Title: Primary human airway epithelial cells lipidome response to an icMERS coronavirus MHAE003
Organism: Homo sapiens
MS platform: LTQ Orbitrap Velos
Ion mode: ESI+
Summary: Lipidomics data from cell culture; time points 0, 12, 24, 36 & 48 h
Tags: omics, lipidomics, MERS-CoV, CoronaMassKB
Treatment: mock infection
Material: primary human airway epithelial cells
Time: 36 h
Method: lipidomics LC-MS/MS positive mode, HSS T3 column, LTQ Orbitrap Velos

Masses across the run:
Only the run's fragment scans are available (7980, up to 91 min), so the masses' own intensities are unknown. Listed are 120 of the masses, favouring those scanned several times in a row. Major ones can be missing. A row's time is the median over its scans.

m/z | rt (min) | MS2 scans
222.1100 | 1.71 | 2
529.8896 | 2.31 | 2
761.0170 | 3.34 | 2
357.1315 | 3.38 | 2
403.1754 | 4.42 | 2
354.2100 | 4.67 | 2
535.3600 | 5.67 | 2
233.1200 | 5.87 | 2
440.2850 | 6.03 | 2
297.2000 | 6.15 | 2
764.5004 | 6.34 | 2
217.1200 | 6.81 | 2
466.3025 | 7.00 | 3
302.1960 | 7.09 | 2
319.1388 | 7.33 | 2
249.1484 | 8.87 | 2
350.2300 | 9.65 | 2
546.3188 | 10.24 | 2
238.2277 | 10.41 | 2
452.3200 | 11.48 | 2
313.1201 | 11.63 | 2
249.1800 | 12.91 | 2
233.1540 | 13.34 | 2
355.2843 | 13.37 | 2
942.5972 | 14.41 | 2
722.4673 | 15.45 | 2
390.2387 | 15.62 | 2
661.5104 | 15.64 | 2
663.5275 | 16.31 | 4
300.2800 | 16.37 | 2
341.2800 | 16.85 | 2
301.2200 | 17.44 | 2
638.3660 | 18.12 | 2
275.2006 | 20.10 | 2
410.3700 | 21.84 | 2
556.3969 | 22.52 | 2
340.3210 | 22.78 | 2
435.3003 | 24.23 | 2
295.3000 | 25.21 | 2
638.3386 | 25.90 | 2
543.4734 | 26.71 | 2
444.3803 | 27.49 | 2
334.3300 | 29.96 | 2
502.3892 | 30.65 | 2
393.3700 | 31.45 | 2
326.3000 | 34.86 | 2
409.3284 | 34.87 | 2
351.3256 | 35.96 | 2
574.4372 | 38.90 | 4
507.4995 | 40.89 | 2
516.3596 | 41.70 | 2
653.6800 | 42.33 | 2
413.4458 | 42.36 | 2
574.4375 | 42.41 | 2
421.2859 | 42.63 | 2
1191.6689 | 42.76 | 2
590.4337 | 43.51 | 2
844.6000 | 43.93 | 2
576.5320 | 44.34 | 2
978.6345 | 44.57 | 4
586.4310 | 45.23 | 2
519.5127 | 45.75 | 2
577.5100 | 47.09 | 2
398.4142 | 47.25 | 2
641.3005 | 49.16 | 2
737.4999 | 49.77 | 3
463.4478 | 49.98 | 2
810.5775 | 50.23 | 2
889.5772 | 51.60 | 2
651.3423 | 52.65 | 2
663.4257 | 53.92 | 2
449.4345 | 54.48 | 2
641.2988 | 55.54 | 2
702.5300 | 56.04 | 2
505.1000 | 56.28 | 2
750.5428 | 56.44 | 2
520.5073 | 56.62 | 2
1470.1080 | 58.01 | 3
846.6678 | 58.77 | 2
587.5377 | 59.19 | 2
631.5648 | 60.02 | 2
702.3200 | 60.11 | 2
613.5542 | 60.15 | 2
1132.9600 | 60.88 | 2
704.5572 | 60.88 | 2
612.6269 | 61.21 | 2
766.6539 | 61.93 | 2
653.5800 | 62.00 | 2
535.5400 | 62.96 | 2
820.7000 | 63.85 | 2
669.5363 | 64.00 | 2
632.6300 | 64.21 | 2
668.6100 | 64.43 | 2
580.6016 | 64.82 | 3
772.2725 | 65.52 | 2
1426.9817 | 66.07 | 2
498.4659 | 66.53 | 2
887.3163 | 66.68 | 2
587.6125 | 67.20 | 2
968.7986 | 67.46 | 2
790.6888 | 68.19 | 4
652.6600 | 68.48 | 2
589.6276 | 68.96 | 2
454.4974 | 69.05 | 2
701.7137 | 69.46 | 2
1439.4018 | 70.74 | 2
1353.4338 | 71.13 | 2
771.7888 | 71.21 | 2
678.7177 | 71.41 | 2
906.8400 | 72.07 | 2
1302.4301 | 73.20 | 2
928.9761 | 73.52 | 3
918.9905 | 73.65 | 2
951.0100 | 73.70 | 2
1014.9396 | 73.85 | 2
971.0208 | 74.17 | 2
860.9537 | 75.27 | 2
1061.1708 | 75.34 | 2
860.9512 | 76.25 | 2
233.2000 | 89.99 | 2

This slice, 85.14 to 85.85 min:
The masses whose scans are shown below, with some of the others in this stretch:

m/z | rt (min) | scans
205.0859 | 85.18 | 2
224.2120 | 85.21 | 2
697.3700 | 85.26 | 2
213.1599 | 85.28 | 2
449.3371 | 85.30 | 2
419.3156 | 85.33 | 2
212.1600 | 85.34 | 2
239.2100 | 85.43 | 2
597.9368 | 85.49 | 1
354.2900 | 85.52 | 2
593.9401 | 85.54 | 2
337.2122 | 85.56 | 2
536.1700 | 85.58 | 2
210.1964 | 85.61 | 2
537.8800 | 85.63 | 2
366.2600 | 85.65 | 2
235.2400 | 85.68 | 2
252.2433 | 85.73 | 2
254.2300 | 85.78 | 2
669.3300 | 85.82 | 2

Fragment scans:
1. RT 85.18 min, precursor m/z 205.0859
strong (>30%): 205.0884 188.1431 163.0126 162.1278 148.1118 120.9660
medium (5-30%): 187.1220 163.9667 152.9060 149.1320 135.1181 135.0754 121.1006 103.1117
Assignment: Ion formula probably C12H13O3+. This spectrum alone may not be enough to confirm it.

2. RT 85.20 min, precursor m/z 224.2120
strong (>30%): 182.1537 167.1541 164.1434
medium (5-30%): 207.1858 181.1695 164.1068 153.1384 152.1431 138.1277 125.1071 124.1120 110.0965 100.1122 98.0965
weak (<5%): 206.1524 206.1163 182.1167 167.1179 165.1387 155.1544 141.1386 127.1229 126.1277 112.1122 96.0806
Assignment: Ion C13H26N3+, likely [M+H]+ of C13H25N3; structure open.
Structure candidates for C13H25N3 [M+H]+, most likely first:
- 11% CC(C)C1N2CC3(C)CN1CC(C)(C2)C3N
- 89% none of these
Peak assignments:
- 207.1858 = C13H23N2+
- 181.1695 = C11H21N2+
- 167.1541 = C10H19N2+
- 165.1387 = C10H17N2+
- 164.1434 = C11H18N+
- 153.1384 = C9H17N2+
- 152.1431 = C10H18N+
- 141.1386 = C8H17N2+
- 138.1277 = C9H16N+
- 127.1229 = C7H15N2+
- 125.1071 = C7H13N2+
- 124.1120 = C8H14N+
- 110.0965 = C7H12N+
- 100.1122 = C6H14N+
- 98.0965 = C6H12N+

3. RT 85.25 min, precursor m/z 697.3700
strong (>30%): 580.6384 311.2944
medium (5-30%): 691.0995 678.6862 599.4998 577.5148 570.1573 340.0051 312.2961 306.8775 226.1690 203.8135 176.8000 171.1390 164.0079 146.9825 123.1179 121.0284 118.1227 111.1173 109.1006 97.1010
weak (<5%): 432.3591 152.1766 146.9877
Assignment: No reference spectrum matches. No confident formula. Small ions: 118.1227 C6H16NO+, 111.1173 C8H15+, 109.1006 C8H13+, 97.1010 C7H13+.

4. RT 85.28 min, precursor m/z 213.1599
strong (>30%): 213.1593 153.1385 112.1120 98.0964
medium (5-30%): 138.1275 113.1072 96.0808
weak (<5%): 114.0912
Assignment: Ion C11H21N2O2+, likely [M+H]+ of C11H20N2O2; structure open.
Peak assignments:
- 213.1593 = C11H21N2O2+ (precursor)
- 153.1385 = C9H17N2+
- 138.1275 = C9H16N+
- 113.1072 = C6H13N2+
- 112.1120 = C7H14N+
- 98.0964 = C6H12N+
- 96.0808 = C6H10N+

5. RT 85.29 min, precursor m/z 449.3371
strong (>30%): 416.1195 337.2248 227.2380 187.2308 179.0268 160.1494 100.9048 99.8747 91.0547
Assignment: Ion formula probably C26H45N2O4+. A better scan would help confirm this.

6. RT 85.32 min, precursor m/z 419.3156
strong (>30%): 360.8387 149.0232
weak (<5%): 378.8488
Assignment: Ion C26H43O4+, likely [M+H]+ of C26H42O4; structure open. Much of the strong signal is not assigned to this ion.

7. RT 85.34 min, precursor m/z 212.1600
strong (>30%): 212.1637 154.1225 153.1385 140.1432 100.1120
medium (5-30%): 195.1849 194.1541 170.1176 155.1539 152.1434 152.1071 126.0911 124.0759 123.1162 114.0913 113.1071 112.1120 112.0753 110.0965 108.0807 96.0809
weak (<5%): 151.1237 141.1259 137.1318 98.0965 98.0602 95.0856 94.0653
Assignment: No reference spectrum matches. No confident formula. Small ions: 137.1318 C10H17+.

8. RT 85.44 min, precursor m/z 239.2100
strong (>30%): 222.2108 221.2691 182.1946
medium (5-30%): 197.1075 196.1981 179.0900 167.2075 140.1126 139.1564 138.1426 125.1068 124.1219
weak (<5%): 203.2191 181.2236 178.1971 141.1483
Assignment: The ion is C14H27N2O+. A better scan would help confirm this. Much of the strong signal is not assigned to this ion.

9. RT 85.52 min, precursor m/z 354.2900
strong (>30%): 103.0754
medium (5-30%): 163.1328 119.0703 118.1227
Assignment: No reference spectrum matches. No confident formula. Small ions: 119.0703 C5H11O3+, 118.1227 C6H16NO+.

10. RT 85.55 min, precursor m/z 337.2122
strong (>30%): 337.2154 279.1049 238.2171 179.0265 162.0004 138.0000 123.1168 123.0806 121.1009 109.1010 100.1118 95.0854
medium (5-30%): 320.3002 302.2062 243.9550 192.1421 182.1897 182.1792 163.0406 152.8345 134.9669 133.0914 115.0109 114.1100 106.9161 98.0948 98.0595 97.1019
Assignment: Ion C18H29N2O4+, likely [M+H]+ of C18H28N2O4; structure open. A better scan would help confirm this.
Peak assignments:
- 337.2154 = C18H29N2O4+ (precursor)
- 238.2171 = C15H28NO+
- 182.1897 = C12H24N+
- 123.1168 = C9H15+
- 123.0806 = C8H11O+
- 121.1009 = C9H13+
- 109.1010 = C8H13+
- 100.1118 = C6H14N+
- 98.0595 = C5H8NO+
- 97.1019 = C7H13+
- 95.0854 = C7H11+

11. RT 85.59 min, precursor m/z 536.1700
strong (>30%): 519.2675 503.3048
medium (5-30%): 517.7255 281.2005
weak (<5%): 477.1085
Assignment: Reads as siloxane background ion. A better scan would help confirm this.

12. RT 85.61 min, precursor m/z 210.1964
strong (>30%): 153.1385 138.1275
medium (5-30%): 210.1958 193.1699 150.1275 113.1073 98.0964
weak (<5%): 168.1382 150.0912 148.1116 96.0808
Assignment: Ion C12H24N3+, likely [M+H]+ of C12H23N3; structure open.
Peak assignments:
- 210.1958 = C12H24N3+ (precursor)
- 193.1699 = C12H21N2+
- 153.1385 = C9H17N2+
- 150.1275 = C10H16N+
- 138.1275 = C9H16N+
- 113.1073 = C6H13N2+
- 98.0964 = C6H12N+

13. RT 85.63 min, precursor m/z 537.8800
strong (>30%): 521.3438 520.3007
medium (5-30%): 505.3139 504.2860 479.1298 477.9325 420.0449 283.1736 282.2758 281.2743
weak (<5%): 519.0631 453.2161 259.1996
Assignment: Reads as inorganic or metal-containing ion. A better scan would help confirm this.

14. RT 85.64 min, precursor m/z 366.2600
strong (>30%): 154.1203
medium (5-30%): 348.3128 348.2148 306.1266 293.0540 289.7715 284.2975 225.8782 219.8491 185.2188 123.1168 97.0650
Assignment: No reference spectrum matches. No confident formula. Small ions: 123.1168 C9H15+, 97.0650 C6H9O+.

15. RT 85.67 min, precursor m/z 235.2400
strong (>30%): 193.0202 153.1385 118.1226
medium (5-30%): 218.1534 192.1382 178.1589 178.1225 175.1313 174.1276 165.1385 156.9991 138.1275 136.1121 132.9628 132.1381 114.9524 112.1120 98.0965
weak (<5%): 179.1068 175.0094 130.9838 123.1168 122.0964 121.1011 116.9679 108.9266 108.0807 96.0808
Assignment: Possibly a dimer of the ion at 118.1226. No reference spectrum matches. No confident formula.

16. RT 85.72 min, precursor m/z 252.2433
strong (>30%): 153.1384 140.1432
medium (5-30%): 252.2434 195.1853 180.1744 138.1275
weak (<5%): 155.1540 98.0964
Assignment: Ion C15H30N3+, likely [M+H]+ of C15H29N3; structure open.
Peak assignments:
- 252.2434 = C15H30N3+ (precursor)
- 195.1853 = C12H23N2+
- 180.1744 = C12H22N+
- 155.1540 = C9H19N2+
- 153.1384 = C9H17N2+
- 140.1432 = C9H18N+
- 138.1275 = C9H16N+
- 98.0964 = C6H12N+

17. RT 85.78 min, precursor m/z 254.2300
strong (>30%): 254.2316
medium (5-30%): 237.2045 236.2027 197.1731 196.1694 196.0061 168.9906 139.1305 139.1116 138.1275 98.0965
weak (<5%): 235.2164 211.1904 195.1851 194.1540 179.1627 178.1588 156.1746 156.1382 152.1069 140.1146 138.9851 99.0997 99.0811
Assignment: Ion formula probably C15H29N2O+. The selected precursor is its M+1 isotope peak.

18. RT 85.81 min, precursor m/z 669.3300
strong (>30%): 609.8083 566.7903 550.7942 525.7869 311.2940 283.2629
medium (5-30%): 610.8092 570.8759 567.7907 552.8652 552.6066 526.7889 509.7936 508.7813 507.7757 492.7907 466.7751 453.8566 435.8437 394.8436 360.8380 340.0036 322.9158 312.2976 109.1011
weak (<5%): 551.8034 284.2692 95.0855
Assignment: Ion formula probably C34H55O9P2+. This spectrum alone may not be enough to confirm it. Much of the strong signal is not assigned to this ion.

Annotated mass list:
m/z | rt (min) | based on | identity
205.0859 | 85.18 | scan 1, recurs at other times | tentatively C12H13O3+ (perhaps background, or a peak's tail)
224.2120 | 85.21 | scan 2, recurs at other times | probably C13H25N3 [M+H]+ (perhaps background, or a peak's tail)
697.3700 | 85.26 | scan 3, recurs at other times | no label (perhaps background, or a peak's tail)
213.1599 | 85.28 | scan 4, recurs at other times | probably C11H20N2O2 [M+H]+ (perhaps background, or a peak's tail)
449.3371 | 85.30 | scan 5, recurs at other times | tentatively C26H45N2O4+ (perhaps background, or a peak's tail)
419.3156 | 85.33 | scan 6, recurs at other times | probably C26H42O4 [M+H]+ (the spectrum may be mixed) (perhaps background, or a peak's tail)
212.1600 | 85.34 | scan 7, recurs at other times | no label (perhaps background, or a peak's tail)
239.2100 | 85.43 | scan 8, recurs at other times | probably C14H27N2O+ (the spectrum may be mixed) (perhaps background, or a peak's tail)
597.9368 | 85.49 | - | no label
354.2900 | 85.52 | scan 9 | no label
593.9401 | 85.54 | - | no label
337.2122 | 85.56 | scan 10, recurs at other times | probably C18H28N2O4 [M+H]+ (perhaps background, or a peak's tail)
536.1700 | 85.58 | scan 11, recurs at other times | probably a siloxane background ion (perhaps background, or a peak's tail)
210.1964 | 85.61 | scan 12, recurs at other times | probably C12H23N3 [M+H]+ (perhaps background, or a peak's tail)
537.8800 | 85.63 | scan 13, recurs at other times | probably an inorganic or metal-containing ion (perhaps background, or a peak's tail)
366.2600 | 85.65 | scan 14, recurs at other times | no label (perhaps background, or a peak's tail)
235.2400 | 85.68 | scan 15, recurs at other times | no label (perhaps background, or a peak's tail)
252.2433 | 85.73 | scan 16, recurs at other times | probably C15H29N3 [M+H]+ (perhaps background, or a peak's tail)
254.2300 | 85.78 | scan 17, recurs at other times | perhaps an isotope peak of C15H29N2O+ (perhaps background, or a peak's tail)
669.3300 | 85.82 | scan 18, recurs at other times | tentatively C34H55O9P2+ (the spectrum may be mixed) (perhaps background, or a peak's tail)